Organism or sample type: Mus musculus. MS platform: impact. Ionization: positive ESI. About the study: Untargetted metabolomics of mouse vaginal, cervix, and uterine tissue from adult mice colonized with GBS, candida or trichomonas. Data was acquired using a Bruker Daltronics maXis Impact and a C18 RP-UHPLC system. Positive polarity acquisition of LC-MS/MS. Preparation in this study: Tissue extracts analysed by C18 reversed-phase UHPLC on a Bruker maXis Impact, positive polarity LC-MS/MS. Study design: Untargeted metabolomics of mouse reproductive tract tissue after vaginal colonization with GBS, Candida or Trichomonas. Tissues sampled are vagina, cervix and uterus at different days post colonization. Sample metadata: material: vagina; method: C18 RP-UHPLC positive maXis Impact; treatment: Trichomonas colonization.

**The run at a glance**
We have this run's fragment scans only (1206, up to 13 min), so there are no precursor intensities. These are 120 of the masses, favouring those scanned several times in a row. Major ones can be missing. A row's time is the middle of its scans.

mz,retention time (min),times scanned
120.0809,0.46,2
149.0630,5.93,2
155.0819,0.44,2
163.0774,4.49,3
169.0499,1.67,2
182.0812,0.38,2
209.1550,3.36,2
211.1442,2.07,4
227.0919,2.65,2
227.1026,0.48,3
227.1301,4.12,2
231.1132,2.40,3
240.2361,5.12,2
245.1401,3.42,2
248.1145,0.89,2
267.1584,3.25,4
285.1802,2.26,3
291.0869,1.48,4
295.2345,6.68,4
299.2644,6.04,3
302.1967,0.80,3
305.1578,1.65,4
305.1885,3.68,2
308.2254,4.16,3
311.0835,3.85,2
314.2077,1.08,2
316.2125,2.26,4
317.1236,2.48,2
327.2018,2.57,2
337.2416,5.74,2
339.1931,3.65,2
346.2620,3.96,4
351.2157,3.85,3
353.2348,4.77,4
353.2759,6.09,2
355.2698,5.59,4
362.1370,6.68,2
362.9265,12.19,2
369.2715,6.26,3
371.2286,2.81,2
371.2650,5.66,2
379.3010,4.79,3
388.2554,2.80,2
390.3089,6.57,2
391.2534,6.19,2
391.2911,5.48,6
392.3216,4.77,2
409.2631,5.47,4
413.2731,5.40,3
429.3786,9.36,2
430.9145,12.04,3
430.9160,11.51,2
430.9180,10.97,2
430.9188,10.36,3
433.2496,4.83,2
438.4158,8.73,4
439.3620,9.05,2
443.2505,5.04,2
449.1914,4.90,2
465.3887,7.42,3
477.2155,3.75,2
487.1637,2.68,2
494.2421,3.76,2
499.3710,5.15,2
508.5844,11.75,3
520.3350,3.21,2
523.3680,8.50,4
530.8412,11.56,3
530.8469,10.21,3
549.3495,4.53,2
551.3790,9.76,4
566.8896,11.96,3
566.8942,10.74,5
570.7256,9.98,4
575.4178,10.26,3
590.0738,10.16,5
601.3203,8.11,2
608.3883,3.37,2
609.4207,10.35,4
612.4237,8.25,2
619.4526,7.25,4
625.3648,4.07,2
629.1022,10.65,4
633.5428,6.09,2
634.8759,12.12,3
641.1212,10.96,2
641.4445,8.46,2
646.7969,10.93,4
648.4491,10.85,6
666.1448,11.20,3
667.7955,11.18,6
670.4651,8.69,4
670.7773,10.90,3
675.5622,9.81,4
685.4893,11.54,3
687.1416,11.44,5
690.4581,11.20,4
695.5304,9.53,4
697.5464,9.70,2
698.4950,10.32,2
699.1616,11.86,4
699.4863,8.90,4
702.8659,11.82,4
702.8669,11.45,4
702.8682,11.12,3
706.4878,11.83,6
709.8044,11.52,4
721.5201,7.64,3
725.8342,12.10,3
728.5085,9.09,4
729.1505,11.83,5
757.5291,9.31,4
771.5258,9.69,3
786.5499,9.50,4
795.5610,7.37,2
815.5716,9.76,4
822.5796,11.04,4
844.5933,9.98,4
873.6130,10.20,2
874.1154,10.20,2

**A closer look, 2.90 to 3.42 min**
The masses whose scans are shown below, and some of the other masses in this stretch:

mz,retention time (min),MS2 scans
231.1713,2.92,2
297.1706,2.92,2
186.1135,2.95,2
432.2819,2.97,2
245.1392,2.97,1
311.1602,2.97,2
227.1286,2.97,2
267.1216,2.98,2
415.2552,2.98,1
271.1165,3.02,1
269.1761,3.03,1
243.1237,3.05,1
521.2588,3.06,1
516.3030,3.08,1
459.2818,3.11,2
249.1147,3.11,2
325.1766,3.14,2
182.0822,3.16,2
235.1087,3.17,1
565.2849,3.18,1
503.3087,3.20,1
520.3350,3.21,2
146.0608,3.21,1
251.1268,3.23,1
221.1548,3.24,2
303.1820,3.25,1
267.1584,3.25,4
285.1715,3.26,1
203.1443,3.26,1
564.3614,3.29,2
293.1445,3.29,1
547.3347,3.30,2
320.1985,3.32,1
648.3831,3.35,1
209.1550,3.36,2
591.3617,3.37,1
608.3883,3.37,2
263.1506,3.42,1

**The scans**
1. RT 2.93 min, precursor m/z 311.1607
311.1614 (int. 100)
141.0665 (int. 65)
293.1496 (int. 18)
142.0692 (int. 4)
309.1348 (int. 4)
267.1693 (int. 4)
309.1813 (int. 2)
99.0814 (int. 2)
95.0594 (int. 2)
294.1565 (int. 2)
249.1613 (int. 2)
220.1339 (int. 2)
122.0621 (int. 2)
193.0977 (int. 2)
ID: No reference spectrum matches. Candidate ion formulas, none certain: C15H23N2O5+ 0.94. Top candidate: [M+H]+ of C15H22N2O5. Assuming C15H23N2O5+: fragment formulas: 293.1496 C15H21N2O4+, 141.0665 C6H9N2O2+. Mass differences fit H2O to 293.1496.

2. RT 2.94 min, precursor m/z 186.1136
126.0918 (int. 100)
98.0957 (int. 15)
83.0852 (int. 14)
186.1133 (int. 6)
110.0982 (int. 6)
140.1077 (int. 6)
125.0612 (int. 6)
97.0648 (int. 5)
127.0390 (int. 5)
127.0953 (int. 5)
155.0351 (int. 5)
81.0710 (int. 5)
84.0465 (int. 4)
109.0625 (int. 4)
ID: Ion C9H16NO3+, likely [M+H]+ of C9H15NO3; structure open.
Annotated peaks:
  81.0710 = C6H9+
  83.0852 = C6H11+
  97.0648 = C6H9O+
  98.0957 = C6H12N+
  126.0918 = C7H12NO+
  127.0390 = C6H7O3+
  140.1077 = C8H14NO+
  186.1133 = C9H16NO3+ precursor

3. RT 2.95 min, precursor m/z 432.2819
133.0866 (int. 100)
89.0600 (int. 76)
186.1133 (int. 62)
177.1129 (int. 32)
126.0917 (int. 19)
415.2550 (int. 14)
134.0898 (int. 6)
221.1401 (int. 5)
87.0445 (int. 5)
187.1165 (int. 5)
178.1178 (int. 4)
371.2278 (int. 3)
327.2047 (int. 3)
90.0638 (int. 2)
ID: Ion formula C18H42NO10+; adduct and structure open.
Annotated peaks:
  87.0445 = C4H7O2+
  89.0600 = C4H9O2+
  133.0866 = C6H13O3+
  177.1129 = C8H17O4+
  186.1133 = C9H16NO3+
  415.2550 = C18H39O10+

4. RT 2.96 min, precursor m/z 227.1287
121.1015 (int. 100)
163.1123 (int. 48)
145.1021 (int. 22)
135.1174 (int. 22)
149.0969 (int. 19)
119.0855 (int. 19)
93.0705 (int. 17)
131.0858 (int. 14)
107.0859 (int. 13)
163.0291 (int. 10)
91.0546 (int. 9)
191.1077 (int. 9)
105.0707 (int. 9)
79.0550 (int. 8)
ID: Ion C12H19O4+, likely [M+H]+ of C12H18O4; structure open.
Ranked candidates for C12H18O4 [M+H]+:
  12-hydroxyjasmonic acid, O=C(O)CC1CCC(=O)C1CC=CCCO 16%
  5-[4-(5-oxooxolan-2-yl)butyl]oxolan-2-one, O=C1CCC(CCCCC2CCC(=O)O2)O1 10%
  3-(2-oxo-1-oxaspiro[4.5]decan-4-yl)propanoic acid, O=C(O)CCC1CC(=O)OC12CCCCC2 3%
  none of these 71%
Annotated peaks:
  79.0550 = C6H7+
  91.0546 = C7H7+
  93.0705 = C7H9+
  105.0707 = C8H9+
  107.0859 = C8H11+
  119.0855 = C9H11+
  121.1015 = C9H13+
  131.0858 = C10H11+
  135.1174 = C10H15+
  145.1021 = C11H13+
  149.0969 = C10H13O+
  163.1123 = C11H15O+
  191.1077 = C12H15O2+

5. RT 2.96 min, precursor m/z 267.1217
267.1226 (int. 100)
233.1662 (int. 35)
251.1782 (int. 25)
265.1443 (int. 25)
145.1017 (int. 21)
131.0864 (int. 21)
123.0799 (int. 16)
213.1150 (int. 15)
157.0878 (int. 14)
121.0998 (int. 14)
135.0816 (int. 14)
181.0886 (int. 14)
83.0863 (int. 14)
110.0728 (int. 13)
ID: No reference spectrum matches. Formula: undetermined. Low-mass fragments fit 145.1017 C11H13+, 131.0864 C10H11+, 83.0863 C6H11+.

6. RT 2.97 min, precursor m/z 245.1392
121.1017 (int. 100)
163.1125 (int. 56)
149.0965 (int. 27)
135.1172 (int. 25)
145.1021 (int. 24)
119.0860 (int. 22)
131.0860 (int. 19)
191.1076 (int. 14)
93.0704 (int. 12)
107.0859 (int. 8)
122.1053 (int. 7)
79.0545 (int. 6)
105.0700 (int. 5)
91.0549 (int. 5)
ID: Ion C12H21O5+, likely [M+H]+ of C12H20O5; structure open.
Annotated peaks:
  79.0545 = C6H7+
  91.0549 = C7H7+
  93.0704 = C7H9+
  105.0700 = C8H9+
  107.0859 = C8H11+
  119.0860 = C9H11+
  121.1017 = C9H13+
  131.0860 = C10H11+
  135.1172 = C10H15+
  145.1021 = C11H13+
  149.0965 = C10H13O+
  163.1125 = C11H15O+
  191.1076 = C12H15O2+

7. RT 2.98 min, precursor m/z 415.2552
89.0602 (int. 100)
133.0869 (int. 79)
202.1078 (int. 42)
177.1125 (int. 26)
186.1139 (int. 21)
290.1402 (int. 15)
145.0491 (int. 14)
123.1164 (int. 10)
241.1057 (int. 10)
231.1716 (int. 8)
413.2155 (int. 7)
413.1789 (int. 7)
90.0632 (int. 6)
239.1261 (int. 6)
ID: Likely Nonaethylene glycol, OCCOCCOCCOCCOCCOCCOCCOCCOCCO (C18H38O10, [M+H]+). Class: Organooxygen compounds.
Ranked candidates for C18H38O10 [M+H]+:
  Nonaethylene glycol, OCCOCCOCCOCCOCCOCCOCCOCCOCCO 76%
  none of these 24%
Annotated peaks:
  89.0602 = C4H9O2+
  123.1164 = C9H15+
  133.0869 = C6H13O3+
  145.0491 = C6H9O4+
  177.1125 = C8H17O4+

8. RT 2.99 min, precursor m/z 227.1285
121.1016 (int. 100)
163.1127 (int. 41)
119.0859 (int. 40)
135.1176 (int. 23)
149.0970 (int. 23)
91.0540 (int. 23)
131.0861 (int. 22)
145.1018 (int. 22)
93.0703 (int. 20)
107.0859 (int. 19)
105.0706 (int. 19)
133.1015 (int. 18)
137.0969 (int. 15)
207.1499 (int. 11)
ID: Elutes with scan 6, and the two masses fit one molecule, C12H20O5, as [M+H]+ there and [M+H-H2O]+ here. The ion is then C12H19O4+.
Annotated peaks:
  91.0540 = C7H7+
  93.0703 = C7H9+
  105.0706 = C8H9+
  107.0859 = C8H11+
  119.0859 = C9H11+
  121.1016 = C9H13+
  131.0861 = C10H11+
  133.1015 = C10H13+
  135.1176 = C10H15+
  137.0969 = C9H13O+
  145.1018 = C11H13+
  149.0970 = C10H13O+
  163.1127 = C11H15O+

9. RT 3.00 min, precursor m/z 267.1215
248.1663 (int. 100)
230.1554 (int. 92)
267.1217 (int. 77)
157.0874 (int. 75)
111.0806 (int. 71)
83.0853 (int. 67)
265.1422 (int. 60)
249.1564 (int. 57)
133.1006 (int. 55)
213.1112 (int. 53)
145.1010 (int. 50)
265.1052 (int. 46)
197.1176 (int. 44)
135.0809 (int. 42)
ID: Appears at about the same time as scan 6, and together they fit one molecule, C12H20O5, as [M+H]+ there and [M+Na]+ here. The ion is then C12H20NaO5+.

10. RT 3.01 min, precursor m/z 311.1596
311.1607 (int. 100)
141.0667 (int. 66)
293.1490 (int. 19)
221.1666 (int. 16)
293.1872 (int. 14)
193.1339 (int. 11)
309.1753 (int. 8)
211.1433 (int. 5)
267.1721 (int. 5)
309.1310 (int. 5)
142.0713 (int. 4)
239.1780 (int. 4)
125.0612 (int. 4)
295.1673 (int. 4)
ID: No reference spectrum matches. Candidate ion formulas, none certain: C15H23N2O5+ 0.28. Mass differences fit H2O to 293.1490.

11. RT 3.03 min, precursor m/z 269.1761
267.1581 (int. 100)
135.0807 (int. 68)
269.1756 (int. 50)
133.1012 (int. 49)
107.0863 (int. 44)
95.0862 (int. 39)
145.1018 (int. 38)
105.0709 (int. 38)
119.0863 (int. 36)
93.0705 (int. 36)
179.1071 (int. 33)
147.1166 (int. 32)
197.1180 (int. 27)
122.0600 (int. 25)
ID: Ion formula C15H25O4+; adduct and structure open.
Ranked candidates for C15H24O4 [M+H]+:
  Deoxydihydro-artemisinin, CC1CCC2C(C)C(O)OC3OC4(C)CCC1C32O4 6%
  CC1CCC2C(C)COC3OC4(C)CCC1C32OO4 4%
  none of these 90%
Annotated peaks:
  93.0705 = C7H9+
  95.0862 = C7H11+
  105.0709 = C8H9+
  107.0863 = C8H11+
  119.0863 = C9H11+
  133.1012 = C10H13+
  135.0807 = C9H11O+
  145.1018 = C11H13+
  147.1166 = C11H15+
  179.1071 = C11H15O2+
  197.1180 = C11H17O3+
  269.1756 = C15H25O4+ precursor

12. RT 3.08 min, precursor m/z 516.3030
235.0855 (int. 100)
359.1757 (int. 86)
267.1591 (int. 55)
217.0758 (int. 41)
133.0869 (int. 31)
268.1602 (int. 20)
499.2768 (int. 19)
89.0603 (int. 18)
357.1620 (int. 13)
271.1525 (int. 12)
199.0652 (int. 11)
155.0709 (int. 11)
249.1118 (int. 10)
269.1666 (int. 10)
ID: Tentative composition C22H46NO12+. The call may need more than this one scan.

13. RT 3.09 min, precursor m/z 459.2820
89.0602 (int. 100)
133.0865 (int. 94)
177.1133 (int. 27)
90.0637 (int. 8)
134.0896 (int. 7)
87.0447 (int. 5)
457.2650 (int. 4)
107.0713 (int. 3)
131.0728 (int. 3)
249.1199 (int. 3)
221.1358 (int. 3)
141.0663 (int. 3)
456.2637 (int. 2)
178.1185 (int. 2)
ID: Likely decaethylene glycol, OCCOCCOCCOCCOCCOCCOCCOCCOCCOCCO (C20H42O11, [M+H]+).
Ranked candidates for C20H42O11 [M+H]+:
  decaethylene glycol, OCCOCCOCCOCCOCCOCCOCCOCCOCCOCCO 88%
  none of these 12%
Annotated peaks:
  87.0447 = C4H7O2+
  89.0602 = C4H9O2+
  133.0865 = C6H13O3+
  177.1133 = C8H17O4+

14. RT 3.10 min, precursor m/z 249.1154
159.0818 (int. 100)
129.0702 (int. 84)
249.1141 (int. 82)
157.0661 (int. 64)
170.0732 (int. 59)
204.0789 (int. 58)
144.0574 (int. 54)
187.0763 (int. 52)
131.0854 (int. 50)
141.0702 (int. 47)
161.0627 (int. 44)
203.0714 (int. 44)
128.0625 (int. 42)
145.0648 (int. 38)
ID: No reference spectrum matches. Candidate ion formulas, none certain: C14H18ClN2+ 0.39. Low-mass fragments fit 141.0702 C11H9+, 131.0854 C10H11+, 129.0702 C10H9+.

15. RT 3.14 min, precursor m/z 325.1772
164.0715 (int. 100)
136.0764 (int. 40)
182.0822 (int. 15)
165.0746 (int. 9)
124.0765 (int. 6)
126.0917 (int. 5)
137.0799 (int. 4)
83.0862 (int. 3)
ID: Tentative composition C16H25N2O5+. The call may need more than this one scan.
Annotated peaks:
  124.0765 = C7H10NO+
  126.0917 = C7H12NO+
  136.0764 = C8H10NO+
  164.0715 = C9H10NO2+
  182.0822 = C9H12NO3+

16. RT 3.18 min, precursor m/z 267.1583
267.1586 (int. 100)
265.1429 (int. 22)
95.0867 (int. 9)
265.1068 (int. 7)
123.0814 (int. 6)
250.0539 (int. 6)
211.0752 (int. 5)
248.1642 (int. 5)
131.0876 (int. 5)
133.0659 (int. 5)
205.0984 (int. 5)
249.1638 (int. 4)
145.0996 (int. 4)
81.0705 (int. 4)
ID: Tentative composition C15H23O4+. This scan alone may not settle the call.

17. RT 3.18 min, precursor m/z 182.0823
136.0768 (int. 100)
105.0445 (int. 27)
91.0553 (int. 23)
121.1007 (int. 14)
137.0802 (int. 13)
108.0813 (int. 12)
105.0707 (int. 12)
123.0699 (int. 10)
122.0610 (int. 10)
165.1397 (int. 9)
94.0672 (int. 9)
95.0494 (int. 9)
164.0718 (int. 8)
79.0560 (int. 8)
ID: Tentative composition C9H12NO3+.
Annotated peaks:
  91.0553 = C7H7+
  95.0494 = C6H7O+
  105.0707 = C8H9+
  108.0813 = C7H10N+
  122.0610 = C7H8NO+
  136.0768 = C8H10NO+
  164.0718 = C9H10NO2+

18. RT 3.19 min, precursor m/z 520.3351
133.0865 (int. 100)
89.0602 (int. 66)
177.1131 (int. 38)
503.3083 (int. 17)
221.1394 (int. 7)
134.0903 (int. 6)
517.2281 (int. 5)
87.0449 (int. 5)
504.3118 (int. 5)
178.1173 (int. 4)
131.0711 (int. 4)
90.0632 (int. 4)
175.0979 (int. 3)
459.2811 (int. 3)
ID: undecaethylene glycol, C22H46O12, [M+NH4]+, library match (level 2). SMILES OCCOCCOCCOCCOCCOCCOCCOCCOCCOCCOCCO.
Annotated peaks:
  87.0449 = C4H7O2+
  89.0602 = C4H9O2+
  131.0711 = C6H11O3+
  133.0865 = C6H13O3+
  177.1131 = C8H17O4+
  221.1394 = C10H21O5+
  503.3083 = C22H47O12+

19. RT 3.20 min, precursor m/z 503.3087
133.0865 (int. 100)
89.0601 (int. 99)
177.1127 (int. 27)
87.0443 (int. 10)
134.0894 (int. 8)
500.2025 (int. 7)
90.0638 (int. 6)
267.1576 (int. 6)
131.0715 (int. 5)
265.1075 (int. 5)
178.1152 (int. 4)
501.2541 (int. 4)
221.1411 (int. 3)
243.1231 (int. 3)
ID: Elutes with scan 18, and together they fit one molecule, C22H46O12, as [M+NH4]+ there and [M+H]+ here. Neutral formula C22H46O12 ([M+H]+); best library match undecaethylene glycol, SMILES C(COCCOCCOCCOCCO)OCCOCCOCCOCCOCCOCCO. Regioisomers cannot be ruled out by MS2. (Organic oxygen compounds / Organooxygen compounds).
Annotated peaks:
  87.0443 = C4H7O2+
  89.0601 = C4H9O2+
  133.0865 = C6H13O3+
  177.1127 = C8H17O4+

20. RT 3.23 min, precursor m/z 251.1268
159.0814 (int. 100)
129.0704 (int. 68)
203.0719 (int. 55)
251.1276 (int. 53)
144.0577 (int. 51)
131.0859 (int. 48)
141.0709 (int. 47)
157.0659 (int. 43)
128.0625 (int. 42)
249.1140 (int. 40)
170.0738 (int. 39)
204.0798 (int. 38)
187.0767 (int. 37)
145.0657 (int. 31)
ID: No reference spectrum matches. Formula: undetermined. Low-mass fragments fit 131.0859 C10H11+, 129.0704 C10H9+.

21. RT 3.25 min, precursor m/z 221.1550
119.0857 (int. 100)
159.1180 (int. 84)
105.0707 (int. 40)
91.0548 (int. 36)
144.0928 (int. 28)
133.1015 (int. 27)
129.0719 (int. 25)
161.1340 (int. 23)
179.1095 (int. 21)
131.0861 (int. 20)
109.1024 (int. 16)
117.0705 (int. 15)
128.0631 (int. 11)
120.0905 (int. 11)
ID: Tentative composition C14H21O2+. The call may need more than this one scan.
Annotated peaks:
  91.0548 = C7H7+
  105.0707 = C8H9+
  117.0705 = C9H9+
  119.0857 = C9H11+
  131.0861 = C10H11+
  133.1015 = C10H13+
  144.0928 = C11H12+•
  159.1180 = C12H15+

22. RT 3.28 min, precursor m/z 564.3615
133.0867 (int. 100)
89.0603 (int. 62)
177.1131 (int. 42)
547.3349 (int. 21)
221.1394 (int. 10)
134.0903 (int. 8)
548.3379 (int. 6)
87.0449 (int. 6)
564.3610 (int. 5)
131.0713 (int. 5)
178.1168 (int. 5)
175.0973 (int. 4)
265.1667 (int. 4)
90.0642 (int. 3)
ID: [M+NH4]+, C24H50O13, OCCOCCOCCOCCOCCOCCOCCOCCOCCOCCOCCOCCO, dodecaethylene glycol [level 2].
Annotated peaks:
  87.0449 = C4H7O2+
  89.0603 = C4H9O2+
  131.0713 = C6H11O3+
  133.0867 = C6H13O3+
  175.0973 = C8H15O4+
  177.1131 = C8H17O4+
  221.1394 = C10H21O5+
  547.3349 = C24H51O13+
  564.3610 = C24H54NO13+ precursor

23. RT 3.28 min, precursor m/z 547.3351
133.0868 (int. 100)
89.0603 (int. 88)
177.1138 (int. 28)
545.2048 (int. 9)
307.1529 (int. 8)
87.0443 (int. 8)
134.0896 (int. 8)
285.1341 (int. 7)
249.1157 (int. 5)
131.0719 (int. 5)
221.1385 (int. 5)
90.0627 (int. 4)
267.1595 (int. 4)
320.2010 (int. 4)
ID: Appears at about the same time as scan 22, and the two masses fit one molecule, C24H50O13, as [M+NH4]+ there and [M+H]+ here. Likely dodecaethylene glycol, OCCOCCOCCOCCOCCOCCOCCOCCOCCOCCOCCOCCO (C24H50O13, [M+H]+). Class: Organooxygen compounds.
Ranked candidates for C24H50O13 [M+H]+:
  dodecaethylene glycol, OCCOCCOCCOCCOCCOCCOCCOCCOCCOCCOCCOCCO 80%
  none of these 20%
Annotated peaks:
  87.0443 = C4H7O2+
  89.0603 = C4H9O2+
  133.0868 = C6H13O3+
  221.1385 = C10H21O5+
  267.1595 = C15H23O4+
  285.1341 = C14H21O6+

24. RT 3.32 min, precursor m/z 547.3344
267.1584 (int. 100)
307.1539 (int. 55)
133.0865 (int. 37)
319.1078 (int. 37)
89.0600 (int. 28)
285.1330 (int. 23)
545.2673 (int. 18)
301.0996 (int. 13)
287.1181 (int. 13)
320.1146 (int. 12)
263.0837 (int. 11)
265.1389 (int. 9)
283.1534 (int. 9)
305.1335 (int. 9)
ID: Appears at about the same time as scan 22, and the two masses fit one molecule, C24H50O13, as [M+NH4]+ there and [M+H]+ here. Likely dodecaethylene glycol, OCCOCCOCCOCCOCCOCCOCCOCCOCCOCCOCCOCCO (C24H50O13, [M+H]+). Class: Organooxygen compounds. This scan alone may not settle the call.
Ranked candidates for C24H50O13 [M+H]+:
  dodecaethylene glycol, OCCOCCOCCOCCOCCOCCOCCOCCOCCOCCOCCOCCO 78%
  none of these 22%
Annotated peaks:
  89.0600 = C4H9O2+
  133.0865 = C6H13O3+
  267.1584 = C15H23O4+
  283.1534 = C15H23O5+
  285.1330 = C14H21O6+

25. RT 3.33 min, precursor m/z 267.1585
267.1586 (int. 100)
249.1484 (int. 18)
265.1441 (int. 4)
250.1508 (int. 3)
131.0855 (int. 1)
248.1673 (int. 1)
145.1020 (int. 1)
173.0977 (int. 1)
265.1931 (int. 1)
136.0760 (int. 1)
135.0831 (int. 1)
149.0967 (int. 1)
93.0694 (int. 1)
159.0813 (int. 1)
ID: Tentative composition C15H23O4+. This scan alone may not settle the call.
Ranked candidates:
  CC1=COC2OC3(C)CCC4C(C)CCC1C24OO3 as [M+H]+ 4%
  Dihydroartemisinin, CC1CCC2C(C)C(O)OC3OC4(C)CCC1C32OO4 as [M+H-H2O]+ 3%
  Deoxyartemisinin, CC1CCC2C(C)C(=O)OC3OC4(C)CCC1C32O4 as [M+H]+ 3%
  none of these 90%
Annotated peaks:
  131.0855 = C10H11+
  145.1020 = C11H13+
  249.1484 = C15H21O3+
  267.1586 = C15H23O4+ precursor

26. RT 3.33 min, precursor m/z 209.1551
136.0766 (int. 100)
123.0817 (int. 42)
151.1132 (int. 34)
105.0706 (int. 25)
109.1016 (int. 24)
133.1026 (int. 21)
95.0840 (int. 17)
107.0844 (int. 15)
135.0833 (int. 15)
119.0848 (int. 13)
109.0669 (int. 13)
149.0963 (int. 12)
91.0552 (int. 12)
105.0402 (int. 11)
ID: Ion formula C13H21O2+; adduct and structure open. This ion alone may not settle the call.

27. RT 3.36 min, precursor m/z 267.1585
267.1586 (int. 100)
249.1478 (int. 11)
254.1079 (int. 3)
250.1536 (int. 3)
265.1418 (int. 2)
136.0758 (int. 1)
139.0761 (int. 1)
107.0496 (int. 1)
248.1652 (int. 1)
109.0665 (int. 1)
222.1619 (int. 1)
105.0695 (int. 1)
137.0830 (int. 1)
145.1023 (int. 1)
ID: Ion formula C13H24NaO4+; adduct and structure open. This scan alone may not settle the call.

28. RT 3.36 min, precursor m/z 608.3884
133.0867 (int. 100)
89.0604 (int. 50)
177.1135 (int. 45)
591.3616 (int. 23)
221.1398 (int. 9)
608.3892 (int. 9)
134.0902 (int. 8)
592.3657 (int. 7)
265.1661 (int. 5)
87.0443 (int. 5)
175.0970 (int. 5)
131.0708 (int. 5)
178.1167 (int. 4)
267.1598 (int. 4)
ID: Likely HO-PEG13-OH, OCCOCCOCCOCCOCCOCCOCCOCCOCCOCCOCCOCCOCCO (C26H54O14, [M+NH4]+).
Ranked candidates for C26H54O14 [M+NH4]+:
  HO-PEG13-OH, OCCOCCOCCOCCOCCOCCOCCOCCOCCOCCOCCOCCOCCO 86%
  none of these 14%
Annotated peaks:
  87.0443 = C4H7O2+
  89.0604 = C4H9O2+
  131.0708 = C6H11O3+
  133.0867 = C6H13O3+
  175.0970 = C8H15O4+
  265.1661 = C12H25O6+
  591.3616 = C26H55O14+
  608.3892 = C26H58NO14+ precursor

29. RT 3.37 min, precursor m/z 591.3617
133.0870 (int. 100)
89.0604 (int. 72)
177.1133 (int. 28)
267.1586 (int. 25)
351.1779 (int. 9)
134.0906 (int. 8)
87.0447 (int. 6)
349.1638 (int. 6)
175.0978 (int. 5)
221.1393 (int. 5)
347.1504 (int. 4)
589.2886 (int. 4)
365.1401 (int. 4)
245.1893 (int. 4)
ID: Appears at about the same time as scan 28, and the two masses fit one molecule, C26H54O14, as [M+NH4]+ there and [M+H]+ here. Best structure, with high confidence: HO-PEG13-OH, OCCOCCOCCOCCOCCOCCOCCOCCOCCOCCOCCOCCOCCO (C26H54O14, [M+H]+). Class: Organooxygen compounds.
Ranked candidates for C26H54O14 [M+H]+:
  HO-PEG13-OH, OCCOCCOCCOCCOCCOCCOCCOCCOCCOCCOCCOCCOCCO 91%
  none of these 9%
Annotated peaks:
  87.0447 = C4H7O2+
  89.0604 = C4H9O2+
  133.0870 = C6H13O3+
  177.1133 = C8H17O4+
  221.1393 = C10H21O5+
  267.1586 = C15H23O4+

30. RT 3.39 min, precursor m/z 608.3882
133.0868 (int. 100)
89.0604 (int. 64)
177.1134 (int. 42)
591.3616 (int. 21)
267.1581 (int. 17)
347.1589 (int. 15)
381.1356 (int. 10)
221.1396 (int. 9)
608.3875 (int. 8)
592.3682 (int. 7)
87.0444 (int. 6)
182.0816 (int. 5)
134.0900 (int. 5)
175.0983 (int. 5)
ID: [M+NH4]+ of C26H54O14; best candidate, uncertain: HO-PEG13-OH, OCCOCCOCCOCCOCCOCCOCCOCCOCCOCCOCCOCCOCCO. This scan alone may not settle the call.
Ranked candidates for C26H54O14 [M+NH4]+:
  HO-PEG13-OH, OCCOCCOCCOCCOCCOCCOCCOCCOCCOCCOCCOCCOCCO 67%
  none of these 33%
Annotated peaks:
  87.0444 = C4H7O2+
  89.0604 = C4H9O2+
  133.0868 = C6H13O3+
  177.1134 = C8H17O4+
  182.0816 = C9H12NO3+
  221.1396 = C10H21O5+
  591.3616 = C26H55O14+
  608.3875 = C26H58NO14+ precursor

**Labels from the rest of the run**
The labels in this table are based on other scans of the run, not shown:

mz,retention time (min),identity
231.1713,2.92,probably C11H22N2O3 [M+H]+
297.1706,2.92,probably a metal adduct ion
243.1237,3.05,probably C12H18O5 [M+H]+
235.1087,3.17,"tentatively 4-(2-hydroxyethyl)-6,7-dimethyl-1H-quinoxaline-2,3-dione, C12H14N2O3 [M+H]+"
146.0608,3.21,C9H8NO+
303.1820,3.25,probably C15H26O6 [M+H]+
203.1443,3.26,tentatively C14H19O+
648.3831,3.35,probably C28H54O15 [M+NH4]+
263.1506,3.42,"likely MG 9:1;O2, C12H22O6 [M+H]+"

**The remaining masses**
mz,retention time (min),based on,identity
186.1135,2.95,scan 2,probably C9H15NO3 [M+H]+
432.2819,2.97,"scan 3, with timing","probably [M+NH4]+ of the molecule that gives 415.2552 (likely Nonaethylene glycol), usually a lab contaminant"
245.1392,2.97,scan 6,probably C12H20O5 [M+H]+
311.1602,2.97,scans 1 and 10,not assigned
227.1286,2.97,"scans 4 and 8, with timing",probably [M+H-H2O]+ of the molecule that gives 245.1392 (C12H20O5)
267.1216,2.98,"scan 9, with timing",probably [M+Na]+ of the molecule that gives 245.1392 (C12H20O5)
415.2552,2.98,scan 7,"likely Nonaethylene glycol, C18H38O10 [M+H]+, usually a lab contaminant"
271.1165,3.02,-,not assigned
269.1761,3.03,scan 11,C15H25O4+
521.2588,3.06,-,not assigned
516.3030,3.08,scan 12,tentatively C22H46NO12+
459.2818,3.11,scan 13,"likely decaethylene glycol, C20H42O11 [M+H]+, usually a lab contaminant"
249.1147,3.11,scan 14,not assigned
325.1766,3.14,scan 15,tentatively C16H25N2O5+
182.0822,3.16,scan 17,tentatively C9H12NO3+
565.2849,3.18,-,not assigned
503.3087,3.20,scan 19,"putatively undecaethylene glycol, C22H46O12 [M+H]+, usually a lab contaminant"
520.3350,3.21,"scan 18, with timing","probably [M+NH4]+ of the molecule that gives 503.3087 (putatively undecaethylene glycol), usually a lab contaminant"
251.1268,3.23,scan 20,not assigned
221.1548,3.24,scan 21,tentatively C14H21O2+
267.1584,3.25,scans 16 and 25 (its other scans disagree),tentatively C15H23O4+
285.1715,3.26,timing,probably [M+H-H2O]+ of the molecule that gives 303.1820 (C15H26O6)
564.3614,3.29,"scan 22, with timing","probably [M+NH4]+ of the molecule that gives 547.3347 (likely dodecaethylene glycol), usually a lab contaminant"
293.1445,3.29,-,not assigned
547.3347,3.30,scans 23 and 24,"likely dodecaethylene glycol, C24H50O13 [M+H]+, usually a lab contaminant"
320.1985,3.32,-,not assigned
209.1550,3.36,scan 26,probably C13H21O2+
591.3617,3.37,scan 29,"HO-PEG13-OH, C26H54O14 [M+H]+, usually a lab contaminant"
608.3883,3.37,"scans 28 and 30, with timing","probably [M+NH4]+ of the molecule that gives 591.3617 (HO-PEG13-OH), usually a lab contaminant"

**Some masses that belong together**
- At 2.97 min, 3 masses probably come from one molecule, C12H20O5: 245.1392 [M+H]+, 267.1216 [M+Na]+ and 227.1286 [M+H-H2O]+.
- At 2.98 min, 2 masses probably come from one molecule, likely Nonaethylene glycol (C18H38O10), usually a lab contaminant: 415.2552 [M+H]+ and 432.2819 [M+NH4]+.
- At 3.20 min, 2 masses probably come from one molecule, putatively undecaethylene glycol (C22H46O12), usually a lab contaminant: 503.3087 [M+H]+ and 520.3350 [M+NH4]+.
- At 3.25 min, 2 masses probably come from one molecule, C15H26O6: 303.1820 [M+H]+ and 285.1715 [M+H-H2O]+.
- At 3.30 min, 2 masses probably come from one molecule, likely dodecaethylene glycol (C24H50O13), usually a lab contaminant: 547.3347 [M+H]+ and 564.3614 [M+NH4]+.
- At 3.37 min, 2 masses probably come from one molecule, HO-PEG13-OH (C26H54O14), usually a lab contaminant: 591.3617 [M+H]+ and 608.3883 [M+NH4]+.